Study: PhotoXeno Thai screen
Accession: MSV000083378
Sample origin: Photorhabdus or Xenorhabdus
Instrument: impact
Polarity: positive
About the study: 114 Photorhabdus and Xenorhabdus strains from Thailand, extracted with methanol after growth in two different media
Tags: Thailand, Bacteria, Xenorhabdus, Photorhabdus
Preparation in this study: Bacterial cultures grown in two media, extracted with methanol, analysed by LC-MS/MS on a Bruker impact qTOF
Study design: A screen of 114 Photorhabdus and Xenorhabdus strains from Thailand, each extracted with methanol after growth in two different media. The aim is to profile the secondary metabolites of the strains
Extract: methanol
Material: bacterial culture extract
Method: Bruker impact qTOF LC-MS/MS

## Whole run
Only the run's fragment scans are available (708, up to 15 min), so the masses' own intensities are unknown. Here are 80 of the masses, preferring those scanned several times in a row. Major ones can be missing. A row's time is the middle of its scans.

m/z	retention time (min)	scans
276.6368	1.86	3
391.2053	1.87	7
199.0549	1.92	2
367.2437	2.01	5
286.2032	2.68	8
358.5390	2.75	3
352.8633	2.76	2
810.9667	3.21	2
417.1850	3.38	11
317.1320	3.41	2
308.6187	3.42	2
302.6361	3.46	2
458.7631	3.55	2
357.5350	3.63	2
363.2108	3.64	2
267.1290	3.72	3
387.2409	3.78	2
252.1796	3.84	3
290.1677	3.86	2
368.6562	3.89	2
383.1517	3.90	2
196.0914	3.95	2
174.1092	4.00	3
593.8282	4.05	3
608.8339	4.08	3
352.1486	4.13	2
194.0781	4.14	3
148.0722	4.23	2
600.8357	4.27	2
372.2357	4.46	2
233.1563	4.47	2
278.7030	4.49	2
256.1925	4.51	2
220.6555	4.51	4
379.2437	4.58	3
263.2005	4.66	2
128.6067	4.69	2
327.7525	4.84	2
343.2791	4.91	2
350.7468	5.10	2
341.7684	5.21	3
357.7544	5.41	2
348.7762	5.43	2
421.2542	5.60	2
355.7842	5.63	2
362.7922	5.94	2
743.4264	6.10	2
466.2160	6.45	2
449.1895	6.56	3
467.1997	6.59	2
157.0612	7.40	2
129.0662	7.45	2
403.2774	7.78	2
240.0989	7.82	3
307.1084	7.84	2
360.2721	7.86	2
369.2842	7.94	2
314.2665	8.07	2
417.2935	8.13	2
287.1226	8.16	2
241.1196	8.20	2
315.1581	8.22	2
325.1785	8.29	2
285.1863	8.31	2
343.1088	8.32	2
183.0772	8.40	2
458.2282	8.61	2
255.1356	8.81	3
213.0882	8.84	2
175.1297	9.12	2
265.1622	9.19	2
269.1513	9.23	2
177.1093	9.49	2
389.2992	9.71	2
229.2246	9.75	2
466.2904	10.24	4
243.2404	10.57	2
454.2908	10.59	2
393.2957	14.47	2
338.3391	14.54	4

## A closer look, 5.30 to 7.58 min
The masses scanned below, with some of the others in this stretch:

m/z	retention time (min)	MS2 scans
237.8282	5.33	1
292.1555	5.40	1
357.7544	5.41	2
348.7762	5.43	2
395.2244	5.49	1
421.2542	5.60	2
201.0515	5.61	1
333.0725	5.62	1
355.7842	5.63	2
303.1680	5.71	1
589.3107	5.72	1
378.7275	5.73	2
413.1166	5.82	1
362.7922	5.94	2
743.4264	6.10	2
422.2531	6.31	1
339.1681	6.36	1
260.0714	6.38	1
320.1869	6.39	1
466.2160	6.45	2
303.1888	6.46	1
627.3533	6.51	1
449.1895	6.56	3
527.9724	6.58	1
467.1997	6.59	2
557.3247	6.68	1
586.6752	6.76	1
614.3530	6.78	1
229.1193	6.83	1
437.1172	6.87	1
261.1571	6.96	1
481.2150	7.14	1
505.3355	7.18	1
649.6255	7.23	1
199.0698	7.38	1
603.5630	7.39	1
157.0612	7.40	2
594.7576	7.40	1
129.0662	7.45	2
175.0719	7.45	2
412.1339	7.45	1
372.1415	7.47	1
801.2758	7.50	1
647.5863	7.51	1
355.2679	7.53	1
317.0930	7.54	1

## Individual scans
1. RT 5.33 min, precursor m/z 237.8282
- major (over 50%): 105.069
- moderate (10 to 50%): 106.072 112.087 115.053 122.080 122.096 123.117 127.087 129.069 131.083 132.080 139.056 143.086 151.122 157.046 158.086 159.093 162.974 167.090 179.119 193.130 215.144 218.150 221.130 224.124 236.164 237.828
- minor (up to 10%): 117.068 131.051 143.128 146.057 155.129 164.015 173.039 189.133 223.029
Formula: undetermined. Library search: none.

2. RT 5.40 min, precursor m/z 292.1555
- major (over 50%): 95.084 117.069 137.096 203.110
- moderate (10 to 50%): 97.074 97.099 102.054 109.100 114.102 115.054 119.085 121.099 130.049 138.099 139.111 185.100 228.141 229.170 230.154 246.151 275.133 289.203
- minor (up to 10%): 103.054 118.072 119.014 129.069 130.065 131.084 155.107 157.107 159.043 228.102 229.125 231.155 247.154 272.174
C13H26NO4S+; most likely C13H25NO4S as [M+H]+. No structure assigned.
Fragment ions:
- 275.133: C13H23O4S+ (loss of NH3)
- 246.151: C12H24NO2S+ (loss of CH2O2)
- 230.154: C12H24NOS+ (loss of CH2O3)
- 229.125: C12H21O2S+ (loss of CH5NO2)
- 228.141: C12H22NOS+ (loss of CH2O2 + H2O)
- 228.102: C11H18NO2S+
- 203.110: C10H19O2S+ (loss of C3H7NO2)
- 185.100: C10H17OS+ (loss of C3H9NO3)
- 155.107: C9H15O2+ (loss of C4H11NO2S)
- 139.111: C9H15O+ (loss of C4H11NO3S)
- 137.096: C9H13O+
- 131.084: C10H11+
- 130.065: C9H8N+
- 130.049: C5H8NO3+ (loss of C8H18OS)
- 129.069: C10H9+
- 121.099: C9H13+
- 119.085: C9H11+
- 117.069: C9H9+
- 115.054: C9H7+
- 109.100: C8H13+ (loss of C5H13NO4S)
- 102.054: C4H8NO2+ (loss of C9H18O2S)
- 97.099: C7H13+ (loss of C6H13NO4S)
- 95.084: C7H11+ (loss of C6H15NO4S)
Possible structures for C13H25NO4S [M+H]+ (probability):
- NC(CCSCCCCCCCCC(=O)O)C(=O)O (in silico) 15%
- not listed 85%

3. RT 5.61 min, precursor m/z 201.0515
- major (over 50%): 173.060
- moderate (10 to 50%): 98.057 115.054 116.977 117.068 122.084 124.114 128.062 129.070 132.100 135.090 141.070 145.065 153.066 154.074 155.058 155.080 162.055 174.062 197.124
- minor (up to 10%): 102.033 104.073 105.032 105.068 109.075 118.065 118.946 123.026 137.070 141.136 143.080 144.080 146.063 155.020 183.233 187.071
Formula: undetermined. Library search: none.

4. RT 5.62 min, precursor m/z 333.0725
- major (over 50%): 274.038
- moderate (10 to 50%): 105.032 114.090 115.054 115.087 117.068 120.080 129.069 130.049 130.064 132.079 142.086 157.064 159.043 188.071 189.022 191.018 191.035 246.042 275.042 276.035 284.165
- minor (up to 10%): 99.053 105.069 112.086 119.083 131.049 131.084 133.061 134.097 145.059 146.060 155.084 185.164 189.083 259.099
By mass alone: 115.087 C5H11N2O+. Formula candidates: C12H17N2O7S+ 0.29. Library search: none.

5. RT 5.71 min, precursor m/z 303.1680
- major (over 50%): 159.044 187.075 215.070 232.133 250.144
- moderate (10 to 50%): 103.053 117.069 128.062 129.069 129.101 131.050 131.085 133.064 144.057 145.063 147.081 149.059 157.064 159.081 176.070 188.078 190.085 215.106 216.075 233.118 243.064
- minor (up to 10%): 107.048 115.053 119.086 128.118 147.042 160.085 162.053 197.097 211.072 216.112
Formula candidates: C17H23N2O3+ 0.46. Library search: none.

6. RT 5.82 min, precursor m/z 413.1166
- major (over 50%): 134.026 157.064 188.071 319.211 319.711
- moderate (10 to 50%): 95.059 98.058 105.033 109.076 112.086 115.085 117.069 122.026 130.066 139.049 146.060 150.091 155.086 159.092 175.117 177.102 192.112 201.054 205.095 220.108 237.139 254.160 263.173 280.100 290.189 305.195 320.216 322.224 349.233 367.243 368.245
By mass alone: 115.085 C5H11N2O+, 109.076 C6H9N2+. Formula: undetermined. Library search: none.

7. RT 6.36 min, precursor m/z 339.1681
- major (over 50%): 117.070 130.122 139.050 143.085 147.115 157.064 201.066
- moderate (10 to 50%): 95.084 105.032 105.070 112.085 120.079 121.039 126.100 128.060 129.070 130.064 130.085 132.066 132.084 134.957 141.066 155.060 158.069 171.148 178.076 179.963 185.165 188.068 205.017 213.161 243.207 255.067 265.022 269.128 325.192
Formula candidates: C20H23N2O3+ 0.51. The first would be C20H22N2O3 as [M+H]+. Under C20H23N2O3+: peaks explained: 269.128 C16H17N2O2+, 201.066 C11H9N2O2+, 188.068 C11H10NO2+, 157.064 C11H9O+, 155.060 C10H7N2+, 147.115 C11H15+, 143.085 C11H11+, 141.066 C6H9N2O2+, 139.050 C6H7N2O2+, 132.066 C5H10NO3+, 130.122 C7H16NO+, 130.085 C6H12NO2+, 130.064 C9H8N+, 129.070 C10H9+, 121.039 C6H5N2O+, 120.079 C8H10N+, 117.070 C9H9+, 105.070 C8H9+, 105.032 C7H5O+, 95.084 C7H11+. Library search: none.

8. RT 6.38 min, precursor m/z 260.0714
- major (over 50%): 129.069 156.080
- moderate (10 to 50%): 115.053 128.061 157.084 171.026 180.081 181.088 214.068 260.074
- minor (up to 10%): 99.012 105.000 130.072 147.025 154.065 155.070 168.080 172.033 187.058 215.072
C14H14NO2S+; most likely C14H13NO2S as [M+H]+. No structure assigned.
Fragment ions:
- 260.074: C14H14NO2S+ precursor
- 214.068: C13H12NS+ (loss of CH2O2)
- 187.058: C12H11S+ (loss of C2H3NO2)
- 180.081: C13H10N+ (loss of CH4O2S)
- 171.026: C11H7S+ (loss of C3H7NO2)
- 168.080: C12H10N+ (loss of C2H4O2S)
- 156.080: C11H10N+ (loss of C3H4O2S)
- 154.065: C11H8N+ (loss of C3H6O2S)
- 147.025: C9H7S+ (loss of C5H7NO2)
- 129.069: C10H9+ (loss of C4H5NO2S)
- 115.053: C9H7+ (loss of C5H7NO2S)
- 105.000: C3H5O2S+ (loss of C11H9N)

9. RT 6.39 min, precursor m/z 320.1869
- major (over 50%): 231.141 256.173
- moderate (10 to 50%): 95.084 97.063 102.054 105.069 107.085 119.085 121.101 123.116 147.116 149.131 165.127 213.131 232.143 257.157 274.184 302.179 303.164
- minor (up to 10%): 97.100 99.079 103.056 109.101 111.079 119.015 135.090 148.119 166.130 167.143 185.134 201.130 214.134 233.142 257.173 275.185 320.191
C15H30NO4S+; most likely C15H29NO4S as [M+H]+. No structure assigned.
Fragment ions:
- 320.191: C15H30NO4S+ precursor
- 303.164: C15H27O4S+ (loss of NH3)
- 302.179: C15H28NO3S+ (loss of H2O)
- 274.184: C14H28NO2S+ (loss of CH2O2)
- 257.173: C14H25O4+ (loss of CH5NS)
- 257.157: C14H25O2S+ (loss of CH5NO2)
- 256.173: C14H26NOS+ (loss of CH2O2 + H2O)
- 231.141: C12H23O2S+ (loss of C3H7NO2)
- 213.131: C12H21OS+ (loss of C3H9NO3)
- 201.130: C11H21OS+ (loss of C4H9NO3)
- 185.134: C11H21S+ (loss of C4H9NO4)
- 167.143: C11H19O+ (loss of C4H11NO3S)
- 165.127: C11H17O+
- 149.131: C11H17+
- 147.116: C11H15+
- 123.116: C9H15+ (loss of C6H15NO4S)
- 121.101: C9H13+
- 119.085: C9H11+
- 119.015: C4H7O2S+
- 111.079: C7H11O+
- 109.101: C8H13+
- 107.085: C8H11+
- 105.069: C8H9+
- 102.054: C4H8NO2+
- 99.079: C6H11O+
- 97.100: C7H13+
- 97.063: C6H9O+
- 95.084: C7H11+
Possible structures for C15H29NO4S [M+H]+ (probability):
- NC(CCSCCCCCCCCCCC(=O)O)C(=O)O (in silico) 11%
- NC(CSCCCCCCCCCCCC(=O)O)C(=O)O (in silico) 4%
- not listed 85%

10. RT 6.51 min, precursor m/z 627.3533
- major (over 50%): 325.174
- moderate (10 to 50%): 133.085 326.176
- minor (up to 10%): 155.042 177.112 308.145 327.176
Ion formula C28H52N4NaO10+; adduct and structure open. Class: Carboxylic acids and derivatives.
Fragment ions:
- 133.085: C6H13O3+

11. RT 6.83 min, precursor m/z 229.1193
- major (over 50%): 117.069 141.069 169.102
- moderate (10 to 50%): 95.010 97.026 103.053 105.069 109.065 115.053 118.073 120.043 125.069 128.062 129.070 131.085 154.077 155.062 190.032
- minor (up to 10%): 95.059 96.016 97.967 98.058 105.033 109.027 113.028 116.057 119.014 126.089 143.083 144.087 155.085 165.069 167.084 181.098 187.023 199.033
Ion formula C15H17O2+; adduct and structure open.
Fragment ions:
- 169.102: C13H13+ (loss of C2H4O2)
- 167.084: C13H11+ (loss of C2H6O2)
- 165.069: C13H9+
- 155.085: C12H11+ (loss of C3H6O2)
- 143.083: C11H11+ (loss of C4H6O2)
- 141.069: C11H9+ (loss of C4H8O2)
- 131.085: C10H11+ (loss of C5H6O2)
- 129.070: C10H9+ (loss of C5H8O2)
- 117.069: C9H9+ (loss of C6H8O2)
- 115.053: C9H7+ (loss of C6H10O2)
- 109.065: C7H9O+ (loss of C8H8O)
- 109.027: C6H5O2+ (loss of C9H12)
- 105.069: C8H9+ (loss of C7H8O2)
- 105.033: C7H5O+ (loss of C8H12O)
- 103.053: C8H7+ (loss of C7H10O2)
- 97.026: C5H5O2+ (loss of C10H12)
- 95.010: C5H3O2+ (loss of C10H14)
Possible structures for C15H16O2 [M+H]+ (probability):
- O=C1C=CCC(CC=CCc2ccccc2)O1 (in silico) 9%
- 1-(furan-2-yl)-5-phenylpentan-1-one, O=C(CCCCc1ccccc1)c1ccco1 3%
- not listed 88%

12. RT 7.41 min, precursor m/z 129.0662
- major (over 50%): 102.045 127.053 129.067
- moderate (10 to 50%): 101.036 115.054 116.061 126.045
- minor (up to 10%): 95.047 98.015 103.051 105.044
Formula candidates: C8H10Na+ 0.10. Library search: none.

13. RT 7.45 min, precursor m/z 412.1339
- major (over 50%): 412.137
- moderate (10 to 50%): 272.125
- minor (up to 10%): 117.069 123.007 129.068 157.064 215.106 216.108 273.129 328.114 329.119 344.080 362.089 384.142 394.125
[M+Na]+ of C20H23NO7; best candidate, uncertain: AI-77-F, CC(C)CC(NC(=O)C(O)C1C=CC(=O)O1)C1Cc2cccc(O)c2C(=O)O1. Class: Benzopyrans.
Fragment ions:
- 412.137: C20H23NNaO7+ precursor
- 394.125: C20H21NNaO6+ (loss of H2O)
- 384.142: C19H23NNaO6+ (loss of CO)
- 157.064: C11H9O+
Possible structures for C20H23NO7 [M+Na]+ (probability):
- AI-77-F, CC(C)CC(NC(=O)C(O)C1C=CC(=O)O1)C1Cc2cccc(O)c2C(=O)O1 61%
- CC(CO)CC(NC(=O)C(O)C1C=CC(=O)O1)C1Cc2ccccc2C(=O)O1 (in silico) 3%
- not listed 36%

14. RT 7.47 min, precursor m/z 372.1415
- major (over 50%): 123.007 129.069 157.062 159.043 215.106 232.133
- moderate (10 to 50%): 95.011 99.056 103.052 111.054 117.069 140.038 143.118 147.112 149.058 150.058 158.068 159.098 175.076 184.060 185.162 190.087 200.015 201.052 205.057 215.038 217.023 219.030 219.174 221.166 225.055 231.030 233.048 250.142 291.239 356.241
Ion formula C20H22NO6+; adduct and structure open. Another ion of the same compound would help confirm this.
Fragment ions:
- 232.133: C14H18NO2+ (loss of C6H4O4)
- 225.055: C14H9O3+ (loss of C6H13NO3)
- 215.106: C14H15O2+ (loss of C6H7NO4)
- 201.052: C12H9O3+ (loss of C8H13NO3)
- 190.087: C11H12NO2+ (loss of C9H10O4)
- 184.060: C8H10NO4+ (loss of C12H12O2)
- 175.076: C11H11O2+ (loss of C9H11NO4)
- 159.043: C10H7O2+
- 157.062: C11H9O+
- 149.058: C9H9O2+
- 129.069: C10H9+
- 117.069: C9H9+
- 95.011: C5H3O2+

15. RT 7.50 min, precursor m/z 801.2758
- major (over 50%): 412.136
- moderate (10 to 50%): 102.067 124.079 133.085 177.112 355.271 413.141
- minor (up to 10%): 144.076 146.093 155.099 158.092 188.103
Comes out with scan 13, and together they fit one molecule, C20H23NO7, as [M+Na]+ there and [2M+Na]+ here. That would make the ion C40H46N2NaO14+.
Fragment ions:
- 188.103: C10H15NNaO+
- 177.112: C8H17O4+
- 158.092: C9H13NNa+
- 146.093: C8H13NNa+
- 144.076: C8H11NNa+
- 133.085: C6H13O3+

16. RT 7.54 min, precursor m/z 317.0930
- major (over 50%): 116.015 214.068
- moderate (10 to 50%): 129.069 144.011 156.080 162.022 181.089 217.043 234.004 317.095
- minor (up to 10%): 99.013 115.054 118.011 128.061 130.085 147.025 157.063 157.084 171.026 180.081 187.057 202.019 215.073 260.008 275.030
Best formula C16H16N2O3S as [M+H]+; not identified further.
Fragment ions:
- 317.095: C16H17N2O3S+ precursor
- 217.043: C11H9N2OS+ (loss of C5H8O2)
- 214.068: C13H12NS+ (loss of C3H5NO3)
- 187.057: C12H11S+ (loss of C4H6N2O3)
- 180.081: C13H10N+ (loss of C3H7NO3S)
- 171.026: C11H7S+ (loss of C5H10N2O3)
- 162.022: C5H8NO3S+ (loss of C11H9N)
- 157.063: C11H9O+ (loss of C5H8N2O2S)
- 156.080: C11H10N+ (loss of C5H7NO3S)
- 147.025: C9H7S+ (loss of C7H10N2O3)
- 144.011: C5H6NO2S+ (loss of C11H11NO)
- 130.085: C6H12NO2+ (loss of C10H5NOS)
- 129.069: C10H9+ (loss of C6H8N2O3S)
- 116.015: C4H6NOS+
- 115.054: C9H7+

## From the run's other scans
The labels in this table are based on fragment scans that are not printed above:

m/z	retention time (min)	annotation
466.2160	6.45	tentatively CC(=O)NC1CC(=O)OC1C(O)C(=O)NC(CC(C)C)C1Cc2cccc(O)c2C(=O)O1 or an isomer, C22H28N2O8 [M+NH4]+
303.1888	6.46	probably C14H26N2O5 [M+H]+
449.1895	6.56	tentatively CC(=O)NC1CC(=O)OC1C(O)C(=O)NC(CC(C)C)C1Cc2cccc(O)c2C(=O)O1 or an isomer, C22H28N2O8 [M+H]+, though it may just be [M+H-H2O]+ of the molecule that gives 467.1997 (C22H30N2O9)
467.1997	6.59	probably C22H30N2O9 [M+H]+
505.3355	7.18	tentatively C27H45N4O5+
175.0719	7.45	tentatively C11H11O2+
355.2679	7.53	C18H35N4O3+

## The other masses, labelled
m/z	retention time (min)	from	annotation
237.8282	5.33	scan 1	no label
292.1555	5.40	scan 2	probably C13H25NO4S [M+H]+
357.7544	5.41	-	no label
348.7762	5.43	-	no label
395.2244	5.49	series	likely an ethoxylated polymer, one of a series 44.026 Da apart in neutral mass
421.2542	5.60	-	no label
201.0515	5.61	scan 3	no label
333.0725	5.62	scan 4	no label
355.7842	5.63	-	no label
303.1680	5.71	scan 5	no label
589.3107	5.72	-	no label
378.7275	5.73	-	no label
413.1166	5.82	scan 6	no label
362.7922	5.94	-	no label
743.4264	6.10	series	likely an ethoxylated polymer, one of a series 44.026 Da apart in neutral mass
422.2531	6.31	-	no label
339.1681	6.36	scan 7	no label
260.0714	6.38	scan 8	probably C14H13NO2S [M+H]+
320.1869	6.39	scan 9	probably C15H29NO4S [M+H]+
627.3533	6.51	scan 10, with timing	probably [2M+Na]+ of the molecule that gives 303.1888 (C14H26N2O5)
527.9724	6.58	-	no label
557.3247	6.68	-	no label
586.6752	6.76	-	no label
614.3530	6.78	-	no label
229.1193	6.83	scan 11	C15H17O2+
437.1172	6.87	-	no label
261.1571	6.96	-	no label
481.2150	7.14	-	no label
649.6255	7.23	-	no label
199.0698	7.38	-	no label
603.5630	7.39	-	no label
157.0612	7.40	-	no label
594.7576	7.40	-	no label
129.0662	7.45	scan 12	no label
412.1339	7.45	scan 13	tentatively AI-77-F, C20H23NO7 [M+Na]+
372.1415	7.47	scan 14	probably C20H22NO6+
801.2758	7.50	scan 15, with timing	probably [2M+Na]+ of the molecule that gives 412.1339 (tentatively AI-77-F)
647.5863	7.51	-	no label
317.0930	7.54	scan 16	probably C16H16N2O3S [M+H]+

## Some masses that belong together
- At 6.46 min, 2 masses probably come from one molecule, C14H26N2O5: 303.1888 [M+H]+ and 627.3533 [2M+Na]+.
- At 7.45 min, 2 masses probably come from one molecule, tentatively AI-77-F (C20H23NO7): 412.1339 [M+Na]+ and 801.2758 [2M+Na]+.